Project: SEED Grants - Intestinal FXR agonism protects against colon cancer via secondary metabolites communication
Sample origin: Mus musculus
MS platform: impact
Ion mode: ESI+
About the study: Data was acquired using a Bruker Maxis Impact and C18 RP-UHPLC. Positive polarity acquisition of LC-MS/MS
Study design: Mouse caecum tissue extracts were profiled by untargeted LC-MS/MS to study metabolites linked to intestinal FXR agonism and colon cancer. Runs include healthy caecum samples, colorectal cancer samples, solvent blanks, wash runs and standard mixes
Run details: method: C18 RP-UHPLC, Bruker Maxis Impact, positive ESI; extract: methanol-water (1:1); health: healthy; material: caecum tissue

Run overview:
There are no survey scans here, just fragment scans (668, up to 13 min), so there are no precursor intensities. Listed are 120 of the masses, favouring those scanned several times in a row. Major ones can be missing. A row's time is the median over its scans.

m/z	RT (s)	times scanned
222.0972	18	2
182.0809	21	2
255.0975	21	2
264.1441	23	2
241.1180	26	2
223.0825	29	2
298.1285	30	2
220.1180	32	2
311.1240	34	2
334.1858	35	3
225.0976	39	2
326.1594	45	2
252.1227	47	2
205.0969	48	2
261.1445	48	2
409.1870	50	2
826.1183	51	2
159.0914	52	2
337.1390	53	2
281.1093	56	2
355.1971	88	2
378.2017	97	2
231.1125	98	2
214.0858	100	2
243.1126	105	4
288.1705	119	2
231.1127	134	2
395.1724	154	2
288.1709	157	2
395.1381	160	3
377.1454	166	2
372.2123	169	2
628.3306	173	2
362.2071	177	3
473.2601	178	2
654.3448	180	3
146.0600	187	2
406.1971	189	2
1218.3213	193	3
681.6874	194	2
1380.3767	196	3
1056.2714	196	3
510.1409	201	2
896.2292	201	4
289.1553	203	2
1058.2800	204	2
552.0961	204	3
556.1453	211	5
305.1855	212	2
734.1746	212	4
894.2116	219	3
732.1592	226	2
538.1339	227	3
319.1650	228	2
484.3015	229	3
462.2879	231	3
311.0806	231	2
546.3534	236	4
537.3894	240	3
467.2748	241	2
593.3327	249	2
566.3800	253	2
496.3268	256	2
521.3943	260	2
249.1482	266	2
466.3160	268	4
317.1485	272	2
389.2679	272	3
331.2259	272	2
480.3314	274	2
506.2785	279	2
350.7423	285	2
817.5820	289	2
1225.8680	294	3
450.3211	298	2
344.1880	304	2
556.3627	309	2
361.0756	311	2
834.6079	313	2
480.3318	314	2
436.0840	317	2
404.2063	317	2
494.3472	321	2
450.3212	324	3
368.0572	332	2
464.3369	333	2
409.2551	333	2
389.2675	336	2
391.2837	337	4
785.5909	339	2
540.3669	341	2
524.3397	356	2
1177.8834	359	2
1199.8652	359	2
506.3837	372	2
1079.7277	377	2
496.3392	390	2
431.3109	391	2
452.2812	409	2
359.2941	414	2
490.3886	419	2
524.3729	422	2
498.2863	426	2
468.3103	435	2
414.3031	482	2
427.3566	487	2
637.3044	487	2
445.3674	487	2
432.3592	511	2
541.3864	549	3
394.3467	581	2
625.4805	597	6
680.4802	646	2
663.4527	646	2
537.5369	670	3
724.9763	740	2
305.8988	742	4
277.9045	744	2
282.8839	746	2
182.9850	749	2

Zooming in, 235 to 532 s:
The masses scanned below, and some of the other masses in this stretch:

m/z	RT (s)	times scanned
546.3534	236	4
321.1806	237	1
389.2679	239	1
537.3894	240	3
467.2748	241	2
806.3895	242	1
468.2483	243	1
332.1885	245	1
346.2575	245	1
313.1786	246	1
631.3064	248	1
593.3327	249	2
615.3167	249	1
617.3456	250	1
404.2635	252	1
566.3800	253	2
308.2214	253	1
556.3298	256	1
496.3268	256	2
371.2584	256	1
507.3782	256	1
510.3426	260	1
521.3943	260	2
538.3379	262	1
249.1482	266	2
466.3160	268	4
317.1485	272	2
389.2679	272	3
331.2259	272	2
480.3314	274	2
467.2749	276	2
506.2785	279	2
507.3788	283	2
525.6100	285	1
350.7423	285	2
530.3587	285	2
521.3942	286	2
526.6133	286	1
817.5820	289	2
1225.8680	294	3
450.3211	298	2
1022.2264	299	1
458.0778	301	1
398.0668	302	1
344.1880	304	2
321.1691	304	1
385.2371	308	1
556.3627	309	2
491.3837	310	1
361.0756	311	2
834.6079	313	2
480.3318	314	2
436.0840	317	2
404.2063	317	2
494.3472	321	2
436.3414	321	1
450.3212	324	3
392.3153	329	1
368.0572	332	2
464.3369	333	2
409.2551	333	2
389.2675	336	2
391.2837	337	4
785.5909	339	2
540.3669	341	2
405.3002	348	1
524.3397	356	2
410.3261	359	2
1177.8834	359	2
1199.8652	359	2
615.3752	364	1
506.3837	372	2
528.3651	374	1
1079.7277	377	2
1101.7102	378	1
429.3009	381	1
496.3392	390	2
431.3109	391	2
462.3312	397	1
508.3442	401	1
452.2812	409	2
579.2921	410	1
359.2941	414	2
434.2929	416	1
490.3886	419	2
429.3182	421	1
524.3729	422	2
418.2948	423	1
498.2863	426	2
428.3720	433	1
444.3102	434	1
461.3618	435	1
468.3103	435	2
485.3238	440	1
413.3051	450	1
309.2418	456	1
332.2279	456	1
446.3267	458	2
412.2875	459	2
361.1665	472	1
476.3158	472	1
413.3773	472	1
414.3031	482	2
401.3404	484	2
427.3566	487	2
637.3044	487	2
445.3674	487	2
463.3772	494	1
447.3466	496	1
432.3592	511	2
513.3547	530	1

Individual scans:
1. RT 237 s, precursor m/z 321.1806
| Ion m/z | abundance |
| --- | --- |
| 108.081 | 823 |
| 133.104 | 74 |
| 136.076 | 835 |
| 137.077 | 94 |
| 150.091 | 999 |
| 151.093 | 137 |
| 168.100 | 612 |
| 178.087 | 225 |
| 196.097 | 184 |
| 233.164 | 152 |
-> C17H25N2O4+; most likely C17H24N2O4 as [M+H]+. No structure assigned. A better scan would help confirm this.
Assigned peaks: 233.164 C14H21N2O+ (loss of C3H4O3); 196.097 C10H14NO3+; 150.091 C9H12NO+; 136.076 C8H10NO+; 108.081 C7H10N+

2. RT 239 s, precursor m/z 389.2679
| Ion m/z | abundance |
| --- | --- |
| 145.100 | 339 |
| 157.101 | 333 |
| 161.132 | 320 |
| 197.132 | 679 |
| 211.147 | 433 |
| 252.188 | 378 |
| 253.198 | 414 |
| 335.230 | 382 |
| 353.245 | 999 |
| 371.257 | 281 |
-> The ion is C24H37O4+. Class: Steroids and steroid derivatives.
Assigned peaks: 371.257 C24H35O3+ (loss of H2O); 211.147 C16H19+; 197.132 C15H17+; 161.132 C12H17+; 157.101 C12H13+; 145.100 C11H13+

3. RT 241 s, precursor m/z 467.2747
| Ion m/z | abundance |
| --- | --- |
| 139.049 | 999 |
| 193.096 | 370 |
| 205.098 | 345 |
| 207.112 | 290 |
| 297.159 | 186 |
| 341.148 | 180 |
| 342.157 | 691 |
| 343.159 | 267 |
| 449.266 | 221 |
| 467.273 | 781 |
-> Small ions: 139.049 C6H7N2O2+.

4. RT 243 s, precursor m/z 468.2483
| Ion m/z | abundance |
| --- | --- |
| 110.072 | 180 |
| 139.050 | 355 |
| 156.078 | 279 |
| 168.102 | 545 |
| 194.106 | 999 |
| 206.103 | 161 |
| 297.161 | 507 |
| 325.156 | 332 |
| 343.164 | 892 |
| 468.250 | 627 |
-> Ion formula probably C26H34N3O5+. A better scan would help confirm this.

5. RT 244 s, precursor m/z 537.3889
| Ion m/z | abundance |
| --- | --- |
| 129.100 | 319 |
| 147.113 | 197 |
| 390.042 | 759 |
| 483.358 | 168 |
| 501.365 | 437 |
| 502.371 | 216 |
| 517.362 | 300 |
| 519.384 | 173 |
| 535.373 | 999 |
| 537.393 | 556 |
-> Losses from the precursor: 3 H2O to 483.358. Small ions: 147.113 C6H15N2O2+.

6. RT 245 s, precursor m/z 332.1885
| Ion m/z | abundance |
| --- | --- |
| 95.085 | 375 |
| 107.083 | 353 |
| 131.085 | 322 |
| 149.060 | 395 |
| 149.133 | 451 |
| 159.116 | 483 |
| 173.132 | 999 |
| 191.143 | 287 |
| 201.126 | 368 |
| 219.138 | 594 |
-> Ion formula probably C16H30NO4S+. A better scan would help confirm this.
Assigned peaks: 219.138 C14H19O2+; 201.126 C14H17O+; 191.143 C13H19O+; 173.132 C13H17+; 159.116 C12H15+; 149.133 C11H17+; 149.060 C9H9O2+; 131.085 C10H11+; 95.085 C7H11+

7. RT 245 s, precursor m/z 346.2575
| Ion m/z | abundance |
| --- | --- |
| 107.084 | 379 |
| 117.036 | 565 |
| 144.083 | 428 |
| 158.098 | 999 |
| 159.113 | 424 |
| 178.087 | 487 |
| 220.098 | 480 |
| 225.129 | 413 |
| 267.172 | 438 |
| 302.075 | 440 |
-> Ion formula probably C18H36NO5+. A better scan would help confirm this. Some main peaks are unassigned, so the spectrum may be mixed.

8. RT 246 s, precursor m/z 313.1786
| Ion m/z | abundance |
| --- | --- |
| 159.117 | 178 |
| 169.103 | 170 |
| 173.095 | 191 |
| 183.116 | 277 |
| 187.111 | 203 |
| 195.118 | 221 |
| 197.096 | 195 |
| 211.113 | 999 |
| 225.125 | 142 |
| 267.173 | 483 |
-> Ion formula probably C20H25O3+.

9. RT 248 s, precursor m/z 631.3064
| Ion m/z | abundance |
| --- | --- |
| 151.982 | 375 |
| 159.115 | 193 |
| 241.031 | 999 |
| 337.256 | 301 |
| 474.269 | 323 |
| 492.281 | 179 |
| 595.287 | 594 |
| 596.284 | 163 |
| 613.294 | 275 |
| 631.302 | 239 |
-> Losses from the precursor: H2O to 613.294.

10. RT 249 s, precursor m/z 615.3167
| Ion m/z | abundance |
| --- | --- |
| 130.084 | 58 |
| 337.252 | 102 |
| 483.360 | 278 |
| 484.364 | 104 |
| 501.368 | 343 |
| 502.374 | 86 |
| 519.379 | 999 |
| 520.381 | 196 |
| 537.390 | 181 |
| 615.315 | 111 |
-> Ion formula probably C33H44N4NaO6+. A better scan would help confirm this. Some main peaks are unassigned, so the spectrum may be mixed.

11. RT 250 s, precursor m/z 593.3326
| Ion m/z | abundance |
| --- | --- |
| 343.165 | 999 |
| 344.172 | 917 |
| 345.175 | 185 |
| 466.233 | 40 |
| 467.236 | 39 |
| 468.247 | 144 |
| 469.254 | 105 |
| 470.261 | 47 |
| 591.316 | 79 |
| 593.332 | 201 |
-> C33H45N4O6+; most likely C33H44N4O6 as [M+H]+. No structure assigned. Class: Tetrapyrroles and derivatives.
Assigned peaks: 593.332 precursor; 468.247 C26H34N3O5+; 344.172 C19H24N2O4+•; 343.165 C19H23N2O4+
Possible structures for C33H44N4O6 [M+H]+ (probability): 12% CCC1=C(C)C(=O)NC1CC1=NC(=Cc2[nH]c(CC3NC(=O)C(CC)C3C)c(C)c2CCC(=O)O)C(CCC(=O)O)=C1C (in silico); 4% CCC=C(C)C(Cc1[nH]c(C=C2N=C(CC3NC(=O)C(C)=C3CC)C(C)=C2CCC(=O)O)c(CCC(=O)O)c1C)NC=O; 84% something else

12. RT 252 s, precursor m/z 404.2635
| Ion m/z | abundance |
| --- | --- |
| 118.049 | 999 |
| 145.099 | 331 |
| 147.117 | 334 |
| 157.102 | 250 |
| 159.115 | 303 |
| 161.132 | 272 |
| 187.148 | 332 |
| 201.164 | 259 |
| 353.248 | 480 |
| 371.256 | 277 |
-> Small ions: 147.117 C11H15+.

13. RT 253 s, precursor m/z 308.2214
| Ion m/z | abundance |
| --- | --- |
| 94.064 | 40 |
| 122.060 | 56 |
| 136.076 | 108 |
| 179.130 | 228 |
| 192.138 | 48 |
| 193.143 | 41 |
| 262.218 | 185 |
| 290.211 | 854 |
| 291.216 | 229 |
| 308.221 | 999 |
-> C18H30NO3+; most likely C18H29NO3 as [M+H]+. No structure assigned. A better scan would help confirm this.
Assigned peaks: 308.221 precursor; 290.211 C18H28NO2+ (loss of H2O); 192.138 C12H18NO+; 179.130 C11H17NO+•; 136.076 C8H10NO+; 122.060 C7H8NO+; 94.064 C6H8N+
Possible structures for C18H29NO3 [M+H]+ (probability): 31% O=C(O)CC1(CN2CC3(CCCCC3)CC2=O)CCCCC1; 6% 1-hydroxy-12-(5-hydroxy-6-methylpyridin-2-yl)dodecan-6-one, Cc1nc(CCCCCCC(=O)CCCCCO)ccc1O; 63% something else

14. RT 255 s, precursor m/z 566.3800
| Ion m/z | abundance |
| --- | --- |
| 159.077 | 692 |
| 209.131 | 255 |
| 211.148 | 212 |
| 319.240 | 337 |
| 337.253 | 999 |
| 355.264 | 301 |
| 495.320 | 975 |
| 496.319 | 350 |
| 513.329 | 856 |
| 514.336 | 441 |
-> Ion formula probably C30H52N3O7+. A better scan would help confirm this.

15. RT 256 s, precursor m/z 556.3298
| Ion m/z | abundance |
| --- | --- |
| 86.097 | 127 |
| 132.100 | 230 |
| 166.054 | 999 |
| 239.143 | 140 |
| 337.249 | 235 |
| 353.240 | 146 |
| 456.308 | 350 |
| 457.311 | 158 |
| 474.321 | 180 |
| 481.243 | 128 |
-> Ion formula probably C29H50NO7S+. Class: Steroids and steroid derivatives.
Assigned peaks: 474.321 C28H44NO5+; 456.308 C25H44O7+•; 239.143 C17H19O+; 166.054 C5H12NO3S+

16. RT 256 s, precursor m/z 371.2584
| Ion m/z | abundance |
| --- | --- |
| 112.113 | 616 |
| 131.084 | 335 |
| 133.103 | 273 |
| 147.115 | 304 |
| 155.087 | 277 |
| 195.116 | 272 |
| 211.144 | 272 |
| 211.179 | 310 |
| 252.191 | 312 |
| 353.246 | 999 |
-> Ion formula probably C24H35O3+.

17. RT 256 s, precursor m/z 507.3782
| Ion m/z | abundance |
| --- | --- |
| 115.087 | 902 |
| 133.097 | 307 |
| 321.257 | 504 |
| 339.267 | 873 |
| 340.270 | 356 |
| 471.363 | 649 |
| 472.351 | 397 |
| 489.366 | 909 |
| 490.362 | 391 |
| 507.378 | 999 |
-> Losses from the precursor: H2O to 489.366. Ranked ion formulas (unconfirmed): C29H51N2O5+, score 0.91. Top candidate: [M+H]+ of C29H50N2O5. Assuming C29H51N2O5+: assigned ions: 489.366 C29H49N2O4+, 133.097 C5H13N2O2+, 115.087 C5H11N2O+.

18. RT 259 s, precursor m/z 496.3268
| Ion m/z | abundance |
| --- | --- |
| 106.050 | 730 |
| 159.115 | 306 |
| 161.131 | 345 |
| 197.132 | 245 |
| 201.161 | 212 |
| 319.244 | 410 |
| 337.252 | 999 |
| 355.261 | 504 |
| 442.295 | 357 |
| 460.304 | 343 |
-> The ion is C27H46NO7+. Class: Steroids and steroid derivatives. A better scan would help confirm this.
Assigned peaks: 460.304 C27H42NO5+ (loss of 2 H2O); 442.295 C27H40NO4+ (loss of 3 H2O); 337.252 C24H33O+; 197.132 C15H17+; 161.131 C12H17+; 106.050 C3H8NO3+

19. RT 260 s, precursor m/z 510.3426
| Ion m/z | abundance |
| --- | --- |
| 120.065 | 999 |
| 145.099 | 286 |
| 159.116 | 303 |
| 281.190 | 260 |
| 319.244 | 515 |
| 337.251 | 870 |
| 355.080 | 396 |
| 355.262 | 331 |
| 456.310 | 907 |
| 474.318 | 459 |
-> The ion is C28H48NO7+. A better scan would help confirm this.

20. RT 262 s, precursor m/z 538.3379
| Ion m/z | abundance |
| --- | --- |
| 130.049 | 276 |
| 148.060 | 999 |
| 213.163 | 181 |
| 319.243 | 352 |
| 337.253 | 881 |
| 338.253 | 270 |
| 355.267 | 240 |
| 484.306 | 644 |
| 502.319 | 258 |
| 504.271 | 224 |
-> The ion is C29H48NO8+. A better scan would help confirm this.

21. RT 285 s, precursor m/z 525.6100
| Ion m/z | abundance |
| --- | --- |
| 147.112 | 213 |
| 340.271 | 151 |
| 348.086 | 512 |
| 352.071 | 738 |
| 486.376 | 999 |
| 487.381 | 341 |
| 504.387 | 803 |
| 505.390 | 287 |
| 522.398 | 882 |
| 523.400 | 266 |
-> Small ions: 147.112 C6H15N2O2+.

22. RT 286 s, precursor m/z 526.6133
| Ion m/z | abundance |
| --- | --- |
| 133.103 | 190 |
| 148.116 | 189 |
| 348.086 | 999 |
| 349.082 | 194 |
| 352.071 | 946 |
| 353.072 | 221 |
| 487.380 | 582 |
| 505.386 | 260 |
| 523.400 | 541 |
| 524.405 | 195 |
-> No confident match or formula.

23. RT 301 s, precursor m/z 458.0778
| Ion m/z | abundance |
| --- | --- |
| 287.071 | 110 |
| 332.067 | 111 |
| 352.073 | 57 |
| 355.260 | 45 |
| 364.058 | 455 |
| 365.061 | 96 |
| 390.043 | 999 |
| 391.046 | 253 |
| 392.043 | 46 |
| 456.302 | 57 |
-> Ranked ion formulas (unconfirmed): C22H15F3N3O3S+, score 0.57.

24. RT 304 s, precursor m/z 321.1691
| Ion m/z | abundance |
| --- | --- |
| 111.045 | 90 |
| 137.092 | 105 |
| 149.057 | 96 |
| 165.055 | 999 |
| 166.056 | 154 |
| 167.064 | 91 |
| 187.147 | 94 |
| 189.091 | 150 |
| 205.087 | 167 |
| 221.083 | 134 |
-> C18H25O5+; most likely C18H24O5 as [M+H]+. No structure assigned.
Assigned peaks: 189.091 C12H13O2+; 187.147 C14H19+; 165.055 C9H9O3+; 111.045 C6H7O2+

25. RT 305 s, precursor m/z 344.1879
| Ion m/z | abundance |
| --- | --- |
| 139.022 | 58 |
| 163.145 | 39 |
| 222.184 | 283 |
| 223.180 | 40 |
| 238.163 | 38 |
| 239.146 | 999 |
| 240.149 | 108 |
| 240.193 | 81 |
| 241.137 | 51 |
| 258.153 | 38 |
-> Ion formula probably C17H30NO4S+.
Assigned peaks: 239.146 C14H23OS+; 222.184 C14H24NO+; 139.022 C7H7OS+

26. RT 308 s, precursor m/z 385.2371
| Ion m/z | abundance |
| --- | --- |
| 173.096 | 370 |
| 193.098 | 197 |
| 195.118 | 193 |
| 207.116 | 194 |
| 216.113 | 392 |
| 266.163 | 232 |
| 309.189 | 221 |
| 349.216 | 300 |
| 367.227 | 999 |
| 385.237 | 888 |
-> The ion is C24H33O4+.

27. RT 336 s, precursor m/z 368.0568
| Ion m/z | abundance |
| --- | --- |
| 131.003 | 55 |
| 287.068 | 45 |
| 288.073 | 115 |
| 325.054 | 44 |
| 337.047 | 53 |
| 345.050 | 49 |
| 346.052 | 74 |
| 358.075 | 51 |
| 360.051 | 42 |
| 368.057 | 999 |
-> No annotation.

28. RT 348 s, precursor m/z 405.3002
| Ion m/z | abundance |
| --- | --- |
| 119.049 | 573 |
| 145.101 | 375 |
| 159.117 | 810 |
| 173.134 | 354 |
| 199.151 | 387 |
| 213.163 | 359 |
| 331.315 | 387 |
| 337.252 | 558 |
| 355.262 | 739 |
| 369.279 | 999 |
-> C25H41O4+; most likely C25H40O4 as [M+H]+. No structure assigned. Class: Steroids and steroid derivatives.
Assigned peaks: 369.279 C25H37O2+ (loss of 2 H2O); 355.262 C24H35O2+; 337.252 C24H33O+; 213.163 C16H21+; 159.117 C12H15+; 145.101 C11H13+; 119.049 C8H7O+
Possible structures for C25H40O4 [M+H]+ (probability): 24% COC(=O)CCC(C)C1CCC2C3C(=O)CC4CC(O)CCC4(C)C3CCC12C; 8% COC(=O)CCC(C)C1CCC2C3CC(=O)C4CC(O)CCC4(C)C3CCC12C; 68% something else

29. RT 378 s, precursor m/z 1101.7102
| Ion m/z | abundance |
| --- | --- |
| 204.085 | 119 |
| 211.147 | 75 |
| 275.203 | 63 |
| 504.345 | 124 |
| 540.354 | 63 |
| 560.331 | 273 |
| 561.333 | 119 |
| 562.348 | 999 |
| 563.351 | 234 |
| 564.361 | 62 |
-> Ion formula probably C66H98N2NaO10+. Some main peaks are unassigned, so the spectrum may be mixed.

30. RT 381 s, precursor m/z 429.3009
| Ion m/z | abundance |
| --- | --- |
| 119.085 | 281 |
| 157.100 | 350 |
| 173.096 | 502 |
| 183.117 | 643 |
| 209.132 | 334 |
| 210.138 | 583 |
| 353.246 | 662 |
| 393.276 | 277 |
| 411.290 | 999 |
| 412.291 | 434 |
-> Losses from the precursor: H2O to 411.290. Small ions: 119.085 C9H11+.

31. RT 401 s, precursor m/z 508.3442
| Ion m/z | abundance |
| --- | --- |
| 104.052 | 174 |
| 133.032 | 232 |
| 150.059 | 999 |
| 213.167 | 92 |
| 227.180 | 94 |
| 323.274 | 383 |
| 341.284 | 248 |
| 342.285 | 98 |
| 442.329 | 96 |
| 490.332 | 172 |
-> [M+H]+ of C29H49NO4S; probably methioninolithocholic acid, CSCCC(NC(=O)CCC(C)C1CCC2C3CCC4CC(O)CCC4(C)C3CCC12C)C(=O)O or a near isomer. Class: Steroids and steroid derivatives.
Assigned peaks: 341.284 C24H37O+; 323.274 C24H35+; 213.167 C13H25S+; 150.059 C5H12NO2S+; 133.032 C5H9O2S+; 104.052 C4H10NS+
Possible structures for C29H49NO4S [M+H]+ (probability): 31% methioninolithocholic acid, CSCCC(NC(=O)CCC(C)C1CCC2C3CCC4CC(O)CCC4(C)C3CCC12C)C(=O)O; 69% something else

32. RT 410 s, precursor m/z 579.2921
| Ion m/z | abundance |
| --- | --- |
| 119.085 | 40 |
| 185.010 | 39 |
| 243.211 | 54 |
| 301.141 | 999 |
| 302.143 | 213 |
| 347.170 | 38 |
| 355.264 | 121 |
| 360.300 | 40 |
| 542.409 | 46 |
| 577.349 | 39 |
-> Ion formula probably C32H44NaO8+.
Assigned peaks: 301.141 C16H22NaO4+; 243.211 C18H27+; 119.085 C9H11+

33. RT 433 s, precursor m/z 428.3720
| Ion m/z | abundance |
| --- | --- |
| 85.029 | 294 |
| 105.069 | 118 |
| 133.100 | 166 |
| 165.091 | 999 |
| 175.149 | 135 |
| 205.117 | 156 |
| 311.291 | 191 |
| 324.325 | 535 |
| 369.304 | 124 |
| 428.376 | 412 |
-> Ion formula probably C25H50NO4+.
Assigned peaks: 428.376 precursor; 324.325 C21H42NO+; 165.091 C10H13O2+; 105.069 C8H9+; 85.029 C4H5O2+

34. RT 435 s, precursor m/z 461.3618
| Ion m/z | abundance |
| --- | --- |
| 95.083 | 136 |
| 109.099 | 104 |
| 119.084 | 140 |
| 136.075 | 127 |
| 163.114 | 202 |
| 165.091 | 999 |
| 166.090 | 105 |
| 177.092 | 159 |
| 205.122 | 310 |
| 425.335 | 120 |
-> C29H49O4+; most likely C29H48O4 as [M+H]+. No structure assigned. Class: Prenol lipids.
Assigned peaks: 205.122 C13H17O2+; 165.091 C10H13O2+
Possible structures (probability): 40% 13'-carboxy-alpha-tocopherol, Cc1c(C)c2c(c(C)c1O)CCC(C)(CCCC(C)CCCC(C)CCCC(C)C(=O)O)O2 as [M+H]+; 5% Cc1c(C)c2c(c(C)c1O)CCC(C)(CCCC(C)CCCC(C)(O)CCC(O)C(C)(C)O)O2 as [M+H-H2O]+; 55% something else

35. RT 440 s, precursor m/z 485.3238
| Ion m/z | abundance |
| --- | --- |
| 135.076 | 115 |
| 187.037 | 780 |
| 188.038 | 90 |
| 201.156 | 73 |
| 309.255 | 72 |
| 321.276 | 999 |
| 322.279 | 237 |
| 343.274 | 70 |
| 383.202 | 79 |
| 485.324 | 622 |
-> Ion formula probably C28H46NaO5+. Another ion of the same compound would help confirm this.
Assigned peaks: 485.324 precursor; 321.276 C19H38NaO2+; 187.037 C9H8NaO3+

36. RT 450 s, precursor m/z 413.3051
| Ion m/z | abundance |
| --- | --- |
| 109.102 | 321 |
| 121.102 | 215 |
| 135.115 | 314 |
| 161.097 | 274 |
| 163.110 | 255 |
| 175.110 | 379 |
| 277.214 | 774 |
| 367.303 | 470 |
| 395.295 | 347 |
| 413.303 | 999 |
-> The ion is C27H41O3+. A better scan would help confirm this.

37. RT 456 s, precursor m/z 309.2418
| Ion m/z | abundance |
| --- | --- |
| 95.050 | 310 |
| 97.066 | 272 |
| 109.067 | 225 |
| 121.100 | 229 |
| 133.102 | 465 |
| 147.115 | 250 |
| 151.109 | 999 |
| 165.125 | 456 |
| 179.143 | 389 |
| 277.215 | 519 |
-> C19H33O3+; most likely C19H32O3 as [M+H]+. No structure assigned.

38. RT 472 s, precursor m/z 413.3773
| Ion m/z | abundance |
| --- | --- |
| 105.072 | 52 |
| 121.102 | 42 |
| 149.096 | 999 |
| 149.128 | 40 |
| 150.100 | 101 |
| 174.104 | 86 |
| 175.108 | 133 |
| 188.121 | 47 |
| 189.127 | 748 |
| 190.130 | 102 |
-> Ranked ion formulas (unconfirmed): C29H49O+, score 0.77. Assuming C29H49O+: assigned ions: 189.127 C13H17O+, 149.096 C10H13O+, 121.102 C9H13+.

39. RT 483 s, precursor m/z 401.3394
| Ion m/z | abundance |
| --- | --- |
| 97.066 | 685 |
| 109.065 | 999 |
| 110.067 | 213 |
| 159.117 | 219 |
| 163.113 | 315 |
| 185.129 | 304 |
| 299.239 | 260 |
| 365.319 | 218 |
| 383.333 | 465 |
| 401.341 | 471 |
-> C27H45O2+; most likely C27H44O2 as [M+H]+. No structure assigned.

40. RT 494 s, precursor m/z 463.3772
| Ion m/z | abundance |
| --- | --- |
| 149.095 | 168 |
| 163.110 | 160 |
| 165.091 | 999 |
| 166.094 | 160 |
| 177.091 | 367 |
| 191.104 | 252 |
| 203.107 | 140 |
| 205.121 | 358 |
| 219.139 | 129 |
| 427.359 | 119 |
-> Ion formula probably C29H51O4+. Another ion of the same compound would help confirm this.
Assigned peaks: 205.121 C13H17O2+; 203.107 C13H15O2+; 177.091 C11H13O2+; 165.091 C10H13O2+

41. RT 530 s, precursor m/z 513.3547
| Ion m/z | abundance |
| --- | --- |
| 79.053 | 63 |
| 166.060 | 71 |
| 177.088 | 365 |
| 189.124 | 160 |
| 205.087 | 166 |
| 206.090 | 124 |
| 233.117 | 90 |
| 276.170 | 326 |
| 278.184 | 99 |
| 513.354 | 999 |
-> Ion formula probably C30H50NaO5+.
Assigned peaks: 513.354 precursor; 233.117 C14H17O3+; 189.124 C11H18NaO+; 177.088 C9H14NaO2+; 79.053 C6H7+

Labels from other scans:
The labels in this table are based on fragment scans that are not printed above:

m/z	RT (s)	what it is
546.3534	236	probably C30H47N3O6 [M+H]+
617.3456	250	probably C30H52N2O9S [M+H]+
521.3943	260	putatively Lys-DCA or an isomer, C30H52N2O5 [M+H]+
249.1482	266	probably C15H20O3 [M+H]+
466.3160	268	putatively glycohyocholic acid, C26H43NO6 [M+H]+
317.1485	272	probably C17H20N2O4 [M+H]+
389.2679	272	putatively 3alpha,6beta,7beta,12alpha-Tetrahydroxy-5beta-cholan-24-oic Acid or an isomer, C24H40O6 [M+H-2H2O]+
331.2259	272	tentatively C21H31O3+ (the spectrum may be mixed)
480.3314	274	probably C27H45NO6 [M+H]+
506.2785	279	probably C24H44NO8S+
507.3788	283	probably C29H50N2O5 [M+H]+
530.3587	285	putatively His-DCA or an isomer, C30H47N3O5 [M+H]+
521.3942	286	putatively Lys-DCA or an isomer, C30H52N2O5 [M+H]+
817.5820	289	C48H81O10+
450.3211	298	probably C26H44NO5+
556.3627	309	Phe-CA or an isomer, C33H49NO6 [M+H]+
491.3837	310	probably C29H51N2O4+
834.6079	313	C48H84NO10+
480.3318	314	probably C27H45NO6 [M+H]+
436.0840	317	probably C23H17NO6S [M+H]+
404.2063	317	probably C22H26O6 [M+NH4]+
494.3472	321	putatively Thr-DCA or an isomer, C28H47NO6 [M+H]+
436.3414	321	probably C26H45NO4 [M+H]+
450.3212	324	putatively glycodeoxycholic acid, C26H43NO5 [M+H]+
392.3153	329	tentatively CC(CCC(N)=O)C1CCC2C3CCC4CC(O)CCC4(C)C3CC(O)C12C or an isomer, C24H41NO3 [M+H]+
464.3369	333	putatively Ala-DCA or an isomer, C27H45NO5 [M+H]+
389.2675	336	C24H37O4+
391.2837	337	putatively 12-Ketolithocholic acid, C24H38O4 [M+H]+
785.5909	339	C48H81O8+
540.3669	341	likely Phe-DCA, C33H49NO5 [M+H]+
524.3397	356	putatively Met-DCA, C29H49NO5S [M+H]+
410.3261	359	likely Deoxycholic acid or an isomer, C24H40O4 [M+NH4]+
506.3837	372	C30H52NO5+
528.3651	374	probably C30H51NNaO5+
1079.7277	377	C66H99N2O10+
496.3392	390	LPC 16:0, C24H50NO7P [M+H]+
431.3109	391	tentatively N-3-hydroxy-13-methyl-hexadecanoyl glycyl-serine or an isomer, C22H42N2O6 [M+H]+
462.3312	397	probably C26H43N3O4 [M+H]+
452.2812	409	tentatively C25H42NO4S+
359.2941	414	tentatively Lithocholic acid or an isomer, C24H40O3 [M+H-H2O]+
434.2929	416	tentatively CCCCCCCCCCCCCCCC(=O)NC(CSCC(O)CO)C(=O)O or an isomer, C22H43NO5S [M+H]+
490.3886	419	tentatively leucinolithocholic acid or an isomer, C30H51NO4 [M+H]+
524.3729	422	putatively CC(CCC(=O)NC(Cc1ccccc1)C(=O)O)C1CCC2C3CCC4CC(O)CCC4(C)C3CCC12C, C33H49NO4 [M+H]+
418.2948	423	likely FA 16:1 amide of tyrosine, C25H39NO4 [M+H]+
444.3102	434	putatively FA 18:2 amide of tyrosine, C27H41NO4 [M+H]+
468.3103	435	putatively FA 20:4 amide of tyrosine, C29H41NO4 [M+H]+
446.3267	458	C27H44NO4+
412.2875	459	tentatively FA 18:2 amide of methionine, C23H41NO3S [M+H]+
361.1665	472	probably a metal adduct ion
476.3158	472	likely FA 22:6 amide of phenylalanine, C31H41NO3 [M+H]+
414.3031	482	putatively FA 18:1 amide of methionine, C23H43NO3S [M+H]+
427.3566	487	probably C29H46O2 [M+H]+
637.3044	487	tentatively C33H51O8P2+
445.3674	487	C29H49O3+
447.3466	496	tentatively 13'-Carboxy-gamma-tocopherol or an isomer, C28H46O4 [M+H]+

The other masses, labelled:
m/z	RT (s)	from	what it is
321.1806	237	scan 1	probably C17H24N2O4 [M+H]+
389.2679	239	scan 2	C24H37O4+
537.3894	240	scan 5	unknown
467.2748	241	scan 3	unknown
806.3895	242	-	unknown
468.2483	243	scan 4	tentatively C26H34N3O5+
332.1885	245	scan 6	tentatively C16H30NO4S+
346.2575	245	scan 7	tentatively C18H36NO5+ (the spectrum may be mixed)
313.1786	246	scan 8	tentatively C20H25O3+
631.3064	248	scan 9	unknown
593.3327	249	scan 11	probably C33H44N4O6 [M+H]+
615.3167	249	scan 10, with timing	probably [M+Na]+ of the molecule that gives 593.3327 (C33H44N4O6)
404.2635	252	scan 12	unknown
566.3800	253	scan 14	tentatively C30H52N3O7+
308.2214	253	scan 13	probably C18H29NO3 [M+H]+
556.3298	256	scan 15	tentatively C29H50NO7S+
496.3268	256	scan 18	probably C27H46NO7+
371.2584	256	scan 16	tentatively C24H35O3+
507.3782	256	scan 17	unknown
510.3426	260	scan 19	probably C28H48NO7+
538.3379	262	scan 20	probably C29H48NO8+
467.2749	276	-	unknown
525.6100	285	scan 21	unknown
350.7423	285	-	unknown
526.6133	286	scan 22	unknown
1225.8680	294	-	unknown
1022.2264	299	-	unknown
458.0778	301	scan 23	unknown
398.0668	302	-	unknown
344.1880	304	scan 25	tentatively C17H30NO4S+
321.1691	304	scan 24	probably C18H24O5 [M+H]+
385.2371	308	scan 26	probably C24H33O4+
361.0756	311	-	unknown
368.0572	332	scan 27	unknown
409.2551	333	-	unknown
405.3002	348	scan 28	probably C25H40O4 [M+H]+
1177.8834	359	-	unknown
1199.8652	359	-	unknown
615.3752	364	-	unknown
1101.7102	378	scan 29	tentatively C66H98N2NaO10+ (the spectrum may be mixed)
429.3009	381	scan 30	unknown
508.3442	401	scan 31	likely methioninolithocholic acid or an isomer, C29H49NO4S [M+H]+
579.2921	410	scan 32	tentatively C32H44NaO8+
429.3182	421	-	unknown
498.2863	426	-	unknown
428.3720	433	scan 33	tentatively C25H50NO4+
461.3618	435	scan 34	probably C29H48O4 [M+H]+
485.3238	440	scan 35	tentatively C28H46NaO5+
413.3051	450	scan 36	probably C27H41O3+
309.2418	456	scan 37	probably C19H32O3 [M+H]+
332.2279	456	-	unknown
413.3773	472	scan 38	unknown
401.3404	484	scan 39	probably C27H44O2 [M+H]+
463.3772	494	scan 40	tentatively C29H51O4+
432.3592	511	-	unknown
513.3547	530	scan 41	tentatively C30H50NaO5+

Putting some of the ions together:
- At 249 s, 2 masses probably come from one molecule, C33H44N4O6: 593.3327 [M+H]+ and 615.3167 [M+Na]+.